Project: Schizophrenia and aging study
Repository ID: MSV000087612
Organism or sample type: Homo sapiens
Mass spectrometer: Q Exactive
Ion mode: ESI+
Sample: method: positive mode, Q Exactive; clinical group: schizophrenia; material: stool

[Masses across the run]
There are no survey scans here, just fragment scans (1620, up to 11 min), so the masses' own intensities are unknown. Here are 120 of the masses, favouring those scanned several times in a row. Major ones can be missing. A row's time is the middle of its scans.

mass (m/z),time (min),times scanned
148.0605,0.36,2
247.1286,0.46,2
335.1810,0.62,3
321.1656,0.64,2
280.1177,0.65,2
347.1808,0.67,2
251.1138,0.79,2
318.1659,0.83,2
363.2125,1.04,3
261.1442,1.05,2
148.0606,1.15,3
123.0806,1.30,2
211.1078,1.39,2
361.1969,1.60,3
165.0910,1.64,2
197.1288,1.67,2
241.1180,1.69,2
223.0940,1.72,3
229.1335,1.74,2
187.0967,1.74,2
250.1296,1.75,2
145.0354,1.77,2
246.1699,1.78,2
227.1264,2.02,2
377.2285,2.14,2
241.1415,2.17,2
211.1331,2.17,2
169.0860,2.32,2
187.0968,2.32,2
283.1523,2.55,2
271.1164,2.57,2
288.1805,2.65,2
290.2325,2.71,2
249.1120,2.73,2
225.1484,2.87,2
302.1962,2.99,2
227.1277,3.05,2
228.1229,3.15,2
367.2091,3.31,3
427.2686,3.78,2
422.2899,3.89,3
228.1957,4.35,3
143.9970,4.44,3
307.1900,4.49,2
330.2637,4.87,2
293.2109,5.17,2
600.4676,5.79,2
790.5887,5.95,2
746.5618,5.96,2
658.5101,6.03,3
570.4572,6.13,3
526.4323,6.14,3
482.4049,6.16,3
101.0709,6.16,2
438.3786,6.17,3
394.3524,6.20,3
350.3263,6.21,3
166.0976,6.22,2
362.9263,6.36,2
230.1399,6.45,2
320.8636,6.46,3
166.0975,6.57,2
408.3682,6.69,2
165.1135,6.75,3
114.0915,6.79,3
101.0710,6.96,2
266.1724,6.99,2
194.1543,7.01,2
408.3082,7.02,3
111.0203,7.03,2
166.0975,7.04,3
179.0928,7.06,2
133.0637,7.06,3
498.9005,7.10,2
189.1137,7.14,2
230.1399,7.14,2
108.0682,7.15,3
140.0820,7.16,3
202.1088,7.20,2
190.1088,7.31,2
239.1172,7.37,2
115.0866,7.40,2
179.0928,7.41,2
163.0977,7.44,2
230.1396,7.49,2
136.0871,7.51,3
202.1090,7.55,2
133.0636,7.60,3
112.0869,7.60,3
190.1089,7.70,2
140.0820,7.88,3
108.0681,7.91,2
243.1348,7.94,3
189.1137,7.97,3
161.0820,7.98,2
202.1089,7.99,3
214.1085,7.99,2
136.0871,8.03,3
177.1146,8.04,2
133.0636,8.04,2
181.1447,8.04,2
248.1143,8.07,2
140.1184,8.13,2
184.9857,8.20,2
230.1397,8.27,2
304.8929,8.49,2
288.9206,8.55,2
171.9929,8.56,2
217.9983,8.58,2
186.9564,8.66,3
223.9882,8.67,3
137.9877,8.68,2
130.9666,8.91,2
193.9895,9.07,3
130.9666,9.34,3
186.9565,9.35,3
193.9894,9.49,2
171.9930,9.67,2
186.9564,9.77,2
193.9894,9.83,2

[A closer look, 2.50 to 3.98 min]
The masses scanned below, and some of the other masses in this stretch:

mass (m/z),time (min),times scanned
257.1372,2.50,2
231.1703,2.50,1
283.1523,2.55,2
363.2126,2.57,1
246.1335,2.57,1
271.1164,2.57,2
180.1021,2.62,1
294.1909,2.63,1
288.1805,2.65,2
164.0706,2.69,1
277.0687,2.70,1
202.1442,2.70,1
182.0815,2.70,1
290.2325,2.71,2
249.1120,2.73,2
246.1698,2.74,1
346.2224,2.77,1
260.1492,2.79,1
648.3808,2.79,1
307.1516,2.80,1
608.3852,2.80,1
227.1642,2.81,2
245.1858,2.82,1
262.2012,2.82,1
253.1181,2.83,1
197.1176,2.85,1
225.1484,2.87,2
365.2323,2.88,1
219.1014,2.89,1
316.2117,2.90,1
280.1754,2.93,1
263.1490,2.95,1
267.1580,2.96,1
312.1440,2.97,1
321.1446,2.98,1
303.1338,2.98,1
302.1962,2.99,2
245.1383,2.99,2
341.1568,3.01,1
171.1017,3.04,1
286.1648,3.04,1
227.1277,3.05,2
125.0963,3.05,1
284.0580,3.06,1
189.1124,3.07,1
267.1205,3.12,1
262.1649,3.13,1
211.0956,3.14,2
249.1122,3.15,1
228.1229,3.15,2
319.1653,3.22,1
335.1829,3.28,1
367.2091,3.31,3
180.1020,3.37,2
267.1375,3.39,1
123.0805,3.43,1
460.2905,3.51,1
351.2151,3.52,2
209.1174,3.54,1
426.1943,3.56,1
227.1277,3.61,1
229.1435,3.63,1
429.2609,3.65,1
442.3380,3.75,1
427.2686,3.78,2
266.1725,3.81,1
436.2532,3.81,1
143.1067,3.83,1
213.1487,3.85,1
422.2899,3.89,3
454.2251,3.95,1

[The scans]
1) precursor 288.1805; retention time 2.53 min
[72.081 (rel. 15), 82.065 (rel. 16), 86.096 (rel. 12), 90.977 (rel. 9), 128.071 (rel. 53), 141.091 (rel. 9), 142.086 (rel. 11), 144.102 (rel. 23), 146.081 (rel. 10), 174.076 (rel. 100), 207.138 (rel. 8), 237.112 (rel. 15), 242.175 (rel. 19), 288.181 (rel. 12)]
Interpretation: Ion C14H26NO5+, likely [M+H]+ of C14H25NO5; structure open. Class: Carboxylic acids and derivatives.
Peak formulas, by exact mass: 288.181 = C14H26NO5+ precursor | 242.175 = C13H24NO3+ (CH2O2 lost) | 207.138 = C13H19O2+ | 174.076 = C7H12NO4+ | 146.081 = C6H12NO3+ | 144.102 = C7H14NO2+ | 142.086 = C7H12NO2+ | 141.091 = C8H13O2+ | 128.071 = C6H10NO2+ | 86.096 = C5H12N+ | 82.065 = C5H8N+ | 72.081 = C4H10N+

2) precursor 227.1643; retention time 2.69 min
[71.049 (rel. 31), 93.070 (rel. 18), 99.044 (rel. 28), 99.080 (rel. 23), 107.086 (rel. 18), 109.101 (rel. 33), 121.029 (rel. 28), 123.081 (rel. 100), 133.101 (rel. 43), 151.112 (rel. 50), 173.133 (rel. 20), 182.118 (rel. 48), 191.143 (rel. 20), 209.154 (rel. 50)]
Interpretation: Ion C13H23O3+, likely [M+H]+ of C13H22O3; structure open.
Peak formulas, by exact mass: 209.154 = C13H21O2+ (H2O lost) | 191.143 = C13H19O+ (2 H2O lost) | 173.133 = C13H17+ (3 H2O lost) | 151.112 = C10H15O+ (C3H8O2 lost) | 133.101 = C10H13+ | 123.081 = C8H11O+ | 109.101 = C8H13+ | 107.086 = C8H11+ | 99.080 = C6H11O+ | 99.044 = C5H7O2+ | 93.070 = C7H9+ | 71.049 = C4H7O+

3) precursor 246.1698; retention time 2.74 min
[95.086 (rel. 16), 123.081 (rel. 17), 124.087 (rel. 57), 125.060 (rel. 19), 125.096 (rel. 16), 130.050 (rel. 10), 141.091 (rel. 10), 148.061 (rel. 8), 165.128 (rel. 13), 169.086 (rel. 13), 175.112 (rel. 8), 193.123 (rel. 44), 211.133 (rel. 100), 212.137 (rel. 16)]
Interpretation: Ion C12H24NO4+, likely [M+NH4]+ of C12H20O4; structure open.
Peak formulas, by exact mass: 211.133 = C12H19O3+ (H2O + NH3 lost) | 193.123 = C12H17O2+ (2 H2O + NH3 lost) | 175.112 = C12H15O+ | 169.086 = C9H13O3+ | 165.128 = C11H17O+ | 141.091 = C8H13O2+ | 125.096 = C8H13O+ | 125.060 = C7H9O2+ | 123.081 = C8H11O+ | 95.086 = C7H11+

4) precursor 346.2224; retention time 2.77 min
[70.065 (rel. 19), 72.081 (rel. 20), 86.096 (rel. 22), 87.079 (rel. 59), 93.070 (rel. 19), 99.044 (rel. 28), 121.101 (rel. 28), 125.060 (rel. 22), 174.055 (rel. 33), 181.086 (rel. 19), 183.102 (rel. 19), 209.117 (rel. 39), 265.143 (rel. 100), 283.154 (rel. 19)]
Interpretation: The ion is C17H32NO6+.
Peak formulas, by exact mass: 283.154 = C15H23O5+ | 265.143 = C15H21O4+ | 183.102 = C10H15O3+ | 181.086 = C10H13O3+ | 174.055 = C10H8NO2+ | 125.060 = C7H9O2+ | 121.101 = C9H13+ | 99.044 = C5H7O2+ | 93.070 = C7H9+

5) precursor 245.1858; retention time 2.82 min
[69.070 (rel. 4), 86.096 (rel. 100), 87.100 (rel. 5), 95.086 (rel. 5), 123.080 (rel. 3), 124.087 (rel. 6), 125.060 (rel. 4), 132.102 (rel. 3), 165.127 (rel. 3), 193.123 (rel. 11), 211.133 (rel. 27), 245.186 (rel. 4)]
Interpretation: Ion C12H25N2O3+, likely [M+H]+ of C12H24N2O3; structure open. Class: Carboxylic acids and derivatives.
Ranked candidates for C12H24N2O3 [M+H]+: Leucylleucine, CC(C)CC(N)C(=O)NC(CC(C)C)C(=O)O (0.08) | H-Leu-Ile-OH, CCC(C)C(NC(=O)C(N)CC(C)C)C(=O)O (0.07) | Isoleucylisoleucine, CCC(C)C(N)C(=O)NC(C(=O)O)C(C)CC (0.04) | none of these (0.81)
Peak formulas, by exact mass: 245.186 = C12H25N2O3+ precursor | 125.060 = C7H9O2+ | 95.086 = C7H11+ | 86.096 = C5H12N+ | 69.070 = C5H9+

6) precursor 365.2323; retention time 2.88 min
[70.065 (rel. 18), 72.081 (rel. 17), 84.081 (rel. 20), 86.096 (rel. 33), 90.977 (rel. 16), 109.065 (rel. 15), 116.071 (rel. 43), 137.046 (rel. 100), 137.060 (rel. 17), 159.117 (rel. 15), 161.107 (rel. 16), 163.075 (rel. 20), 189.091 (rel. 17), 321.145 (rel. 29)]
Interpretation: By mass alone: 161.107 C10H13N2+, 159.117 C12H15+, 137.060 C8H9O2+, 137.046 C5H5N4O+, 116.071 C5H10NO2+, 109.065 C7H9O+, 86.096 C5H12N+, 84.081 C5H10N+, 72.081 C4H10N+, 70.065 C4H8N+. Often a marker: 86.096 (leucine or isoleucine immonium), 84.081 (lysine or pipecolate immonium), 70.065 (proline immonium); isomers are possible.

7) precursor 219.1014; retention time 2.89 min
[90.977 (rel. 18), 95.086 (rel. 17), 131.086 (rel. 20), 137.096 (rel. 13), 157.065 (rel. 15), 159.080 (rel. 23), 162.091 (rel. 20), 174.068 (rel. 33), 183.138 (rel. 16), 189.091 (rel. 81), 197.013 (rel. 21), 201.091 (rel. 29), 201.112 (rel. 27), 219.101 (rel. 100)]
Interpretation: The ion is C13H15O3+.
Peak formulas, by exact mass: 219.101 = C13H15O3+ precursor | 201.091 = C13H13O2+ (H2O lost) | 189.091 = C12H13O2+ (CH2O lost) | 174.068 = C11H10O2+• | 159.080 = C11H11O+ (C2H4O2 lost) | 157.065 = C11H9O+ (C2H6O2 lost) | 137.096 = C9H13O+ (C4H2O2 lost) | 131.086 = C10H11+ (C3H4O3 lost) | 95.086 = C7H11+

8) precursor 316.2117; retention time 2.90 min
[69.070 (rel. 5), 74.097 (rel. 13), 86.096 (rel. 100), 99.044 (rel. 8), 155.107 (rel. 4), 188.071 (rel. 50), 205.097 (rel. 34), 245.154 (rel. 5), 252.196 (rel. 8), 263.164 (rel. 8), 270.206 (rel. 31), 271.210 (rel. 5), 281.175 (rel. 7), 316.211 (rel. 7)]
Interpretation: Ion C16H30NO5+, likely [M+H]+ of C16H29NO5; structure open.
Peak formulas, by exact mass: 316.211 = C16H30NO5+ precursor | 281.175 = C16H25O4+ (H2O + NH3 lost) | 270.206 = C15H28NO3+ (CH2O2 lost) | 263.164 = C16H23O3+ (2 H2O + NH3 lost) | 252.196 = C15H26NO2+ (CH2O2 + H2O lost) | 245.154 = C16H21O2+ | 155.107 = C9H15O2+ | 99.044 = C5H7O2+ | 86.096 = C5H12N+ | 74.097 = C4H12N+ | 69.070 = C5H9+

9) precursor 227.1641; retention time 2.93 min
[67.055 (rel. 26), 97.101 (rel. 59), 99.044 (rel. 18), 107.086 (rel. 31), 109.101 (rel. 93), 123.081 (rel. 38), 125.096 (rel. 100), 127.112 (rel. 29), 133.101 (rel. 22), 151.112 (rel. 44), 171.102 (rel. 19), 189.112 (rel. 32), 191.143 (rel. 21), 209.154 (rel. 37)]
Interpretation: The ion is C13H23O3+.
Peak formulas, by exact mass: 209.154 = C13H21O2+ (H2O lost) | 191.143 = C13H19O+ (2 H2O lost) | 171.102 = C9H15O3+ (C4H8 lost) | 151.112 = C10H15O+ (C3H8O2 lost) | 133.101 = C10H13+ | 127.112 = C8H15O+ | 125.096 = C8H13O+ | 123.081 = C8H11O+ | 109.101 = C8H13+ | 107.086 = C8H11+ | 99.044 = C5H7O2+ | 97.101 = C7H13+ | 67.055 = C5H7+

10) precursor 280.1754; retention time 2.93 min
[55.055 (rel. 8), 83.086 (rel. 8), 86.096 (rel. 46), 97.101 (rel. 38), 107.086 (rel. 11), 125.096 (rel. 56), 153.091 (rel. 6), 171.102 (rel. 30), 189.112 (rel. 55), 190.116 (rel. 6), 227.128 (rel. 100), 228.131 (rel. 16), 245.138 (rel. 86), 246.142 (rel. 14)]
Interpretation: The ion is C12H26NO6+.
Peak formulas, by exact mass: 245.138 = C12H21O5+ (H2O + NH3 lost) | 227.128 = C12H19O4+ (2 H2O + NH3 lost) | 189.112 = C9H17O4+ (C3H9NO2 lost) | 171.102 = C9H15O3+ | 153.091 = C9H13O2+ | 125.096 = C8H13O+ | 107.086 = C8H11+ | 97.101 = C7H13+ | 83.086 = C6H11+ | 55.055 = C4H7+

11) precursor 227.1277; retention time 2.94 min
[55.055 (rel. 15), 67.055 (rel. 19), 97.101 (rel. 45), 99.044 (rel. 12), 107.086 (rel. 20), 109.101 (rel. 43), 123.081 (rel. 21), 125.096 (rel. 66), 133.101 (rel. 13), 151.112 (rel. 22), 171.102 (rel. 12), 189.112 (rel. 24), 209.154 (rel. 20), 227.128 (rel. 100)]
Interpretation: The ion is C12H19O4+. Possibly formed in the source.
Peak formulas, by exact mass: 227.128 = C12H19O4+ precursor | 189.112 = C9H17O4+ (C3H2 lost) | 171.102 = C9H15O3+ (C3H4O lost) | 151.112 = C10H15O+ (C2H4O3 lost) | 133.101 = C10H13+ (C2H6O4 lost) | 125.096 = C8H13O+ | 123.081 = C8H11O+ | 109.101 = C8H13+ | 107.086 = C8H11+ | 99.044 = C5H7O2+ | 97.101 = C7H13+ | 67.055 = C5H7+ | 55.055 = C4H7+

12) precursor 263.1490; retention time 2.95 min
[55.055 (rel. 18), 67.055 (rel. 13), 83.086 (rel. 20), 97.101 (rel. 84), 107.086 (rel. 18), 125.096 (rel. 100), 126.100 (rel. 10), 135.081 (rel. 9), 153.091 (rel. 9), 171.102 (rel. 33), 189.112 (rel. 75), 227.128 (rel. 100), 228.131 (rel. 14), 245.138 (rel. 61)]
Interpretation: C12H22O6, [M+H]+: MG 9:1;O2 or an isomer (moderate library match). (monoacylglycerol).
Peak formulas, by exact mass: 245.138 = C12H21O5+ (H2O lost) | 227.128 = C12H19O4+ (2 H2O lost) | 189.112 = C9H17O4+ (C3H6O2 lost) | 171.102 = C9H15O3+ (C3H8O3 lost) | 153.091 = C9H13O2+ | 135.081 = C9H11O+ | 125.096 = C8H13O+ | 107.086 = C8H11+ | 97.101 = C7H13+ | 83.086 = C6H11+ | 67.055 = C5H7+ | 55.055 = C4H7+

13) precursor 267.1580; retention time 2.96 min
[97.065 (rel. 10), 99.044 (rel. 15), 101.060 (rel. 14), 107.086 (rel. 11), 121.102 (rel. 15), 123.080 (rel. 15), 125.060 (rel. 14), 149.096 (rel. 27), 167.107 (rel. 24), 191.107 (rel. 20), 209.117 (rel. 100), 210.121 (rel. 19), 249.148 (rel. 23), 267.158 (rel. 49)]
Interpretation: The ion is C15H23O4+.
Peak formulas, by exact mass: 267.158 = C15H23O4+ precursor | 249.148 = C15H21O3+ (H2O lost) | 209.117 = C12H17O3+ (C3H6O lost) | 191.107 = C12H15O2+ (C3H8O2 lost) | 167.107 = C10H15O2+ | 149.096 = C10H13O+ | 125.060 = C7H9O2+ | 123.080 = C8H11O+ | 121.102 = C9H13+ | 107.086 = C8H11+ | 101.060 = C5H9O2+ | 99.044 = C5H7O2+ | 97.065 = C6H9O+

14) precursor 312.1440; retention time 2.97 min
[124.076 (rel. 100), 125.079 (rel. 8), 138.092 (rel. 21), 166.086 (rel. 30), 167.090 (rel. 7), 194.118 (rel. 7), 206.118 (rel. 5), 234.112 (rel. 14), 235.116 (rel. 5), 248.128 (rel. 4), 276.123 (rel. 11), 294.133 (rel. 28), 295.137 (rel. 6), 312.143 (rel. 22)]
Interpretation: Ion C15H22NO6+, likely [M+H]+ of C15H21NO6; structure open.
Peak formulas, by exact mass: 312.143 = C15H22NO6+ precursor | 294.133 = C15H20NO5+ (H2O lost) | 276.123 = C15H18NO4+ (2 H2O lost) | 248.128 = C14H18NO3+ (CH2O2 + H2O lost) | 234.112 = C13H16NO3+ (C2H6O3 lost) | 206.118 = C12H16NO2+ | 194.118 = C11H16NO2+ | 166.086 = C9H12NO2+ | 138.092 = C8H12NO+ | 124.076 = C7H10NO+

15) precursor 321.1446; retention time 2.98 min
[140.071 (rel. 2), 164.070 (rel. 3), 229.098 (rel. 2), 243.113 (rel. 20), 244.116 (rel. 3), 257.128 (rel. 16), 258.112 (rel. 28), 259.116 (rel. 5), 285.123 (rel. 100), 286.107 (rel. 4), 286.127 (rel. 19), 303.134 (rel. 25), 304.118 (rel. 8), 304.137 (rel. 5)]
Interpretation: Ion C16H21N2O5+, likely [M+H]+ of C16H20N2O5; structure open.
Peak formulas, by exact mass: 304.118 = C16H18NO5+ (NH3 lost) | 303.134 = C16H19N2O4+ (H2O lost) | 286.107 = C16H16NO4+ (H2O + NH3 lost) | 285.123 = C16H17N2O3+ (2 H2O lost) | 258.112 = C15H16NO3+ (CH5NO2 lost) | 257.128 = C15H17N2O2+ (CH2O2 + H2O lost) | 243.113 = C14H15N2O2+ (C2H6O3 lost)

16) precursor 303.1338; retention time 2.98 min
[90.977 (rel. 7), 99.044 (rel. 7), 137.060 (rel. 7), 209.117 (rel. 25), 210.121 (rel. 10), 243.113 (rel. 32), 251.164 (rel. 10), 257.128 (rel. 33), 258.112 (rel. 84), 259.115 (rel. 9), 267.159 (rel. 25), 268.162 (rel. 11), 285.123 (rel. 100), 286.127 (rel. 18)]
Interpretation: Appears at about the same time as scan 15, and together they fit one molecule, C16H20N2O5, as [M+H]+ there and [M+H-H2O]+ here. The ion is then C16H19N2O4+.
Peak formulas, by exact mass: 285.123 = C16H17N2O3+ (H2O lost) | 258.112 = C15H16NO3+ (CH3NO lost) | 257.128 = C15H17N2O2+ (CH2O2 lost) | 243.113 = C14H15N2O2+ (C2H4O2 lost) | 209.117 = C12H17O3+ (C4H2N2O lost) | 137.060 = C8H9O2+ | 99.044 = C5H7O2+

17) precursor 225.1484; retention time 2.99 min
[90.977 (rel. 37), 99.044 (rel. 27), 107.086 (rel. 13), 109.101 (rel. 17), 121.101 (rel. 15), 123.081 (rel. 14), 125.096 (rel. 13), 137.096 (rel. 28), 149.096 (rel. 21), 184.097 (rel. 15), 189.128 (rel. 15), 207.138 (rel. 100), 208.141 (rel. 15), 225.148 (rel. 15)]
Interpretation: Ion C13H21O3+, likely [M+H]+ of C13H20O3; structure open.
Peak formulas, by exact mass: 225.148 = C13H21O3+ precursor | 207.138 = C13H19O2+ (H2O lost) | 189.128 = C13H17O+ (2 H2O lost) | 149.096 = C10H13O+ (C3H8O2 lost) | 137.096 = C9H13O+ (C4H8O2 lost) | 125.096 = C8H13O+ | 123.081 = C8H11O+ | 121.101 = C9H13+ | 109.101 = C8H13+ | 107.086 = C8H11+ | 99.044 = C5H7O2+

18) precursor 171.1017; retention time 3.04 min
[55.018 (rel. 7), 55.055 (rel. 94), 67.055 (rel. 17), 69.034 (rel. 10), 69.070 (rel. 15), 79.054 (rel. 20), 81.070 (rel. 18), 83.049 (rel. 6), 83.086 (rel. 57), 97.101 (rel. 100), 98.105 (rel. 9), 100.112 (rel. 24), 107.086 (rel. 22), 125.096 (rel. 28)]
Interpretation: The ion is C9H15O3+. Class: Lactones.
Peak formulas, by exact mass: 125.096 = C8H13O+ (CH2O2 lost) | 107.086 = C8H11+ (CH2O2 + H2O lost) | 97.101 = C7H13+ (C2H2O3 lost) | 83.086 = C6H11+ (C3H4O3 lost) | 83.049 = C5H7O+ (C4H8O2 lost) | 81.070 = C6H9+ (C3H6O3 lost) | 79.054 = C6H7+ (C3H8O3 lost) | 69.070 = C5H9+ | 69.034 = C4H5O+ | 67.055 = C5H7+ | 55.055 = C4H7+ | 55.018 = C3H3O+

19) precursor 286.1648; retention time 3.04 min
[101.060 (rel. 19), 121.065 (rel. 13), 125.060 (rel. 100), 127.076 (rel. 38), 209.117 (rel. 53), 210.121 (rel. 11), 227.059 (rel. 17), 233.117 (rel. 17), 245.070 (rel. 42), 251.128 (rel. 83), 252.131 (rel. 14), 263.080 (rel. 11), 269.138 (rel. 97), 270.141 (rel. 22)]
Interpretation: Ion C14H24NO5+, likely [M+NH4]+ of C14H20O5; structure open.
Ranked candidates for C14H20O5 [M+NH4]+: CC1(C2CCC(C3(C)CCC(=O)O3)O2)CCC(=O)O1 (0.47) | none of these (0.53)
Peak formulas, by exact mass: 269.138 = C14H21O5+ (NH3 lost) | 251.128 = C14H19O4+ (H2O + NH3 lost) | 233.117 = C14H17O3+ (2 H2O + NH3 lost) | 209.117 = C12H17O3+ (C2H7NO2 lost) | 127.076 = C7H11O2+ | 125.060 = C7H9O2+ | 121.065 = C8H9O+ | 101.060 = C5H9O2+

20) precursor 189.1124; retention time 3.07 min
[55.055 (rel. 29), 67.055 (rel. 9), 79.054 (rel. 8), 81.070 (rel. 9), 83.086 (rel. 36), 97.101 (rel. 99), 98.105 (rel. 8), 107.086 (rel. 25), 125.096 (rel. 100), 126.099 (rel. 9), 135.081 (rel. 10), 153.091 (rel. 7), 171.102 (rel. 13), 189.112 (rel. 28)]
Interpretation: Putatively Azelaic acid (C9H16O4, [M+H]+): O=C(O)CCCCCCCC(=O)O.
Peak formulas, by exact mass: 189.112 = C9H17O4+ precursor | 171.102 = C9H15O3+ (H2O lost) | 153.091 = C9H13O2+ (2 H2O lost) | 135.081 = C9H11O+ (3 H2O lost) | 125.096 = C8H13O+ (CH2O2 + H2O lost) | 107.086 = C8H11+ | 97.101 = C7H13+ (C2H4O4 lost) | 83.086 = C6H11+ | 81.070 = C6H9+ | 79.054 = C6H7+ | 67.055 = C5H7+ | 55.055 = C4H7+

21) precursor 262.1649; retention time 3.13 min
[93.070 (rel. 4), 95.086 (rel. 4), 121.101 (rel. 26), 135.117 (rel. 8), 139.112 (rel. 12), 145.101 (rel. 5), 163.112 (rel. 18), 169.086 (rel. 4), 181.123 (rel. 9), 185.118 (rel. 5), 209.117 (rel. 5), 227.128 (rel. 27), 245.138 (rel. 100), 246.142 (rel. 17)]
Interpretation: The ion is C12H24NO5+.
Peak formulas, by exact mass: 245.138 = C12H21O5+ (NH3 lost) | 227.128 = C12H19O4+ (H2O + NH3 lost) | 209.117 = C12H17O3+ (2 H2O + NH3 lost) | 185.118 = C10H17O3+ (C2H7NO2 lost) | 181.123 = C11H17O2+ | 163.112 = C11H15O+ | 145.101 = C11H13+ | 139.112 = C9H15O+ | 135.117 = C10H15+ | 121.101 = C9H13+ | 95.086 = C7H11+

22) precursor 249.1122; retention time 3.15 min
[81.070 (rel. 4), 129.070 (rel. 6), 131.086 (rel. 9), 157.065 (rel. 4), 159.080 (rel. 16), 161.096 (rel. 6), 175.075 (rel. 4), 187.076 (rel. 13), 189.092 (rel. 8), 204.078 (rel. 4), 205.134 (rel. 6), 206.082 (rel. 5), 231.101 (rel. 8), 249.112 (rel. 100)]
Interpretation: The ion is C14H17O4+.
Peak formulas, by exact mass: 249.112 = C14H17O4+ precursor | 231.101 = C14H15O3+ (H2O lost) | 204.078 = C12H12O3+• | 189.092 = C12H13O2+ (C2H4O2 lost) | 187.076 = C12H11O2+ (C2H6O2 lost) | 175.075 = C11H11O2+ (C3H6O2 lost) | 161.096 = C11H13O+ (C3H4O3 lost) | 159.080 = C11H11O+ (C3H6O3 lost) | 157.065 = C11H9O+ (C3H8O3 lost) | 131.086 = C10H11+ | 129.070 = C10H9+ | 81.070 = C6H9+

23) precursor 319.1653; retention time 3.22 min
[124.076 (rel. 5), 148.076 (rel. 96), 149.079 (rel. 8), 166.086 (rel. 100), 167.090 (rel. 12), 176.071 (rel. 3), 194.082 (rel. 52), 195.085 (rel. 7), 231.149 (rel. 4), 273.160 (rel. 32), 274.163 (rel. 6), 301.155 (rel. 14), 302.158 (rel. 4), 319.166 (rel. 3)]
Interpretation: Ion C17H23N2O4+, likely [M+H]+ of C17H22N2O4; structure open.
Peak formulas, by exact mass: 319.166 = C17H23N2O4+ precursor | 301.155 = C17H21N2O3+ (H2O lost) | 273.160 = C16H21N2O2+ (CH2O2 lost) | 231.149 = C14H19N2O+ (C3H4O3 lost) | 194.082 = C10H12NO3+ | 166.086 = C9H12NO2+ | 148.076 = C9H10NO+ | 124.076 = C7H10NO+

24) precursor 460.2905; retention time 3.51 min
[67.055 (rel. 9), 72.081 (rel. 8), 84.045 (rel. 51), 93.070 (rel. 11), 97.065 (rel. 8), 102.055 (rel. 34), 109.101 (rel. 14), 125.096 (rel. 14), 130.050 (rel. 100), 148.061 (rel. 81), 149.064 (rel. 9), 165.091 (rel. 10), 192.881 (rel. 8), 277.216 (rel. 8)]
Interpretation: Ion C23H42NO8+, likely [M+H]+ of C23H41NO8; structure open. Class: Carboxylic acids and derivatives.
Peak formulas, by exact mass: 277.216 = C18H29O2+ | 165.091 = C10H13O2+ | 148.061 = C5H10NO4+ | 130.050 = C5H8NO3+ | 125.096 = C8H13O+ | 109.101 = C8H13+ | 102.055 = C4H8NO2+ | 97.065 = C6H9O+ | 93.070 = C7H9+ | 84.045 = C4H6NO+ | 72.081 = C4H10N+ | 67.055 = C5H7+

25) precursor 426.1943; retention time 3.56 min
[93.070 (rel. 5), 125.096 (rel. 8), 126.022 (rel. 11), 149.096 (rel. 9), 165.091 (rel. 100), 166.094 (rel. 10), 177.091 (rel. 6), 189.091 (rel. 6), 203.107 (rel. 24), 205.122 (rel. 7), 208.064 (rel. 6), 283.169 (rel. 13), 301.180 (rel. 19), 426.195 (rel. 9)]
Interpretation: Ion C21H32NO6S+, likely [M+H]+ of C21H31NO6S; structure open.
Peak formulas, by exact mass: 426.195 = C21H32NO6S+ precursor | 301.180 = C19H25O3+ | 283.169 = C19H23O2+ | 208.064 = C7H14NO4S+ | 205.122 = C13H17O2+ | 203.107 = C13H15O2+ | 189.091 = C12H13O2+ | 177.091 = C11H13O2+ | 165.091 = C10H13O2+ | 149.096 = C10H13O+ | 126.022 = C2H8NO3S+ | 125.096 = C8H13O+ | 93.070 = C7H9+

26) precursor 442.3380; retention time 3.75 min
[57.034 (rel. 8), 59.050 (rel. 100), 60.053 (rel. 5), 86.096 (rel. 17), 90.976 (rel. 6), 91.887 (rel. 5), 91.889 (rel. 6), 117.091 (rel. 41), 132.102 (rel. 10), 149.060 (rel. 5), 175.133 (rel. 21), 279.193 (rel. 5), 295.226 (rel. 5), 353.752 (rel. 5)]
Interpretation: [M+NH4]+ of C21H44O8, probably PPG (7), CC(O)COC(C)COC(C)COC(C)COC(C)COC(C)COC(C)CO. Class: Organooxygen compounds.
Ranked candidates for C21H44O8 [M+NH4]+: PPG (7), CC(O)COC(C)COC(C)COC(C)COC(C)COC(C)COC(C)CO (0.72) | none of these (0.28)
Peak formulas, by exact mass: 175.133 = C9H19O3+ | 149.060 = C9H9O2+ | 117.091 = C6H13O2+ | 59.050 = C3H7O+ | 57.034 = C3H5O+

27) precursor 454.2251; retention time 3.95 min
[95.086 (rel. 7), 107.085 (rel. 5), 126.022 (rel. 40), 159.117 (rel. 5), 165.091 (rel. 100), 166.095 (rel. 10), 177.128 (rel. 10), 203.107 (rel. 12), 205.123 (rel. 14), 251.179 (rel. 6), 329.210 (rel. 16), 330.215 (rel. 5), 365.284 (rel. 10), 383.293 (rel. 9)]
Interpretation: Best ion formula, uncertain: C23H36NO6S+.
Peak formulas, by exact mass: 329.210 = C21H29O3+ | 251.179 = C19H23+ | 205.123 = C13H17O2+ | 203.107 = C13H15O2+ | 177.128 = C12H17O+ | 165.091 = C10H13O2+ | 159.117 = C12H15+ | 126.022 = C2H8NO3S+ | 107.085 = C8H11+ | 95.086 = C7H11+

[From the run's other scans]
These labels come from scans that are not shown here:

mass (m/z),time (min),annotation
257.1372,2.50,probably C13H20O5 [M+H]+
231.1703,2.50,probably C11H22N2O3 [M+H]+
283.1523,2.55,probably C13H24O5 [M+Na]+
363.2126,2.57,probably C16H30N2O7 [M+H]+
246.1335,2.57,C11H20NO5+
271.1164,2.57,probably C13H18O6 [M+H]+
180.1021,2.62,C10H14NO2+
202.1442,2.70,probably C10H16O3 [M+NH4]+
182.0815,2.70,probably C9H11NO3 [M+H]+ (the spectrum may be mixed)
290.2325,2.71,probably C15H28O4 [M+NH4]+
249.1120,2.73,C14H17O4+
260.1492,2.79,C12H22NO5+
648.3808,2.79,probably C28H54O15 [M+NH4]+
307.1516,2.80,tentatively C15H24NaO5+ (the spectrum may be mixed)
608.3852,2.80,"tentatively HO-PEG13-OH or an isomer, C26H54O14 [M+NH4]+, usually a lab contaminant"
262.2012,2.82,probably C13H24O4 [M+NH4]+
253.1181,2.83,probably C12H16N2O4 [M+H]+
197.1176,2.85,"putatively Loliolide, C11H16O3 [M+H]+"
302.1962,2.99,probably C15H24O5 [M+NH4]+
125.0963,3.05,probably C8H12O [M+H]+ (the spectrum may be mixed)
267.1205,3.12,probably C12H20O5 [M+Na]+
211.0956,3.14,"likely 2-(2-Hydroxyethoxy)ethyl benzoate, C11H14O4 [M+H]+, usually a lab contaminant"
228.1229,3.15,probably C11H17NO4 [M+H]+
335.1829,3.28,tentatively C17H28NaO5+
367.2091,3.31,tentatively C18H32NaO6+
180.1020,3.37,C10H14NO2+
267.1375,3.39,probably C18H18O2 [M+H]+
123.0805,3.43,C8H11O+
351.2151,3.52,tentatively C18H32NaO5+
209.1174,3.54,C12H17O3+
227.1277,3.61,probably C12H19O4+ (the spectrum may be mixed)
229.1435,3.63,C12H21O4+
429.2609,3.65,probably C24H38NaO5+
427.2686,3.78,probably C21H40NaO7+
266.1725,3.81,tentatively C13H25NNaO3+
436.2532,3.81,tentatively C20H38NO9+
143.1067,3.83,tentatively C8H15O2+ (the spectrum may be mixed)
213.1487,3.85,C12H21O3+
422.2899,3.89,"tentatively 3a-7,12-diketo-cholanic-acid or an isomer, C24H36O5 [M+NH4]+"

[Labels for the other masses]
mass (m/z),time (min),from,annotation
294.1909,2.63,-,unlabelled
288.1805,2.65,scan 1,probably C14H25NO5 [M+H]+
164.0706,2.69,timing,probably [M+H-H2O]+ of the molecule that gives 182.0815 (C9H11NO3)
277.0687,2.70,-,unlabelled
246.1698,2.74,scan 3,probably C12H20O4 [M+NH4]+
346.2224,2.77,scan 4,C17H32NO6+
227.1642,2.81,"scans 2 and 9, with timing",probably [M+H-H2O]+ of the molecule that gives 262.2012 (C13H24O4)
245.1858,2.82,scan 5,probably C12H24N2O3 [M+H]+
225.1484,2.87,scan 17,probably C13H20O3 [M+H]+
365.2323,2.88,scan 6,unlabelled
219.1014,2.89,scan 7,C13H15O3+
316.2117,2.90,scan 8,probably C16H29NO5 [M+H]+
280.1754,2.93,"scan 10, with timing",probably [M+NH4]+ of the molecule that gives 263.1490 (tentatively MG 9:1;O2 or an isomer)
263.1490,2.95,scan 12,"tentatively MG 9:1;O2 or an isomer, C12H22O6 [M+H]+"
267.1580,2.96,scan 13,C15H23O4+
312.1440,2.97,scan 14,probably C15H21NO6 [M+H]+
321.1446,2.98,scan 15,probably C16H20N2O5 [M+H]+
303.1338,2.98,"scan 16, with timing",probably [M+H-H2O]+ of the molecule that gives 321.1446 (C16H20N2O5)
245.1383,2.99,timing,probably [M+H-H2O]+ of the molecule that gives 263.1490 (tentatively MG 9:1;O2 or an isomer)
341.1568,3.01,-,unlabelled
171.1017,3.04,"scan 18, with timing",probably [M+H-H2O]+ of the molecule that gives 189.1124 (putatively Azelaic acid)
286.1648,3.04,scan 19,probably C14H20O5 [M+NH4]+
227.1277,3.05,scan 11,C12H19O4+
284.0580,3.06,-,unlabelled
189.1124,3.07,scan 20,"putatively Azelaic acid, C9H16O4 [M+H]+"
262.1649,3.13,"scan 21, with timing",probably [M+NH4]+ of the molecule that gives 267.1205 (C12H20O5)
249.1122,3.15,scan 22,C14H17O4+
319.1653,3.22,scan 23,probably C17H22N2O4 [M+H]+
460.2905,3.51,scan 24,probably C23H41NO8 [M+H]+
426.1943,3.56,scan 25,probably C21H31NO6S [M+H]+
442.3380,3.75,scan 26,"likely PPG (7), C21H44O8 [M+NH4]+, usually a lab contaminant"
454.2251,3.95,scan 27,tentatively C23H36NO6S+

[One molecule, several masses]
- At 2.70 min, 2 masses probably come from one molecule, C9H11NO3: 182.0815 [M+H]+ and 164.0706 [M+H-H2O]+.
- At 2.82 min, 2 masses probably come from one molecule, C13H24O4: 262.2012 [M+NH4]+ and 227.1642 [M+H-H2O]+.
- At 2.95 min, 3 masses probably come from one molecule, tentatively MG 9:1;O2 or an isomer (C12H22O6): 263.1490 [M+H]+, 280.1754 [M+NH4]+ and 245.1383 [M+H-H2O]+.
- At 2.98 min, 2 masses probably come from one molecule, C16H20N2O5: 321.1446 [M+H]+ and 303.1338 [M+H-H2O]+.
- At 3.07 min, 2 masses probably come from one molecule, putatively Azelaic acid (C9H16O4): 189.1124 [M+H]+ and 171.1017 [M+H-H2O]+.
- At 3.12 min, 2 masses probably come from one molecule, C12H20O5: 267.1205 [M+Na]+ and 262.1649 [M+NH4]+.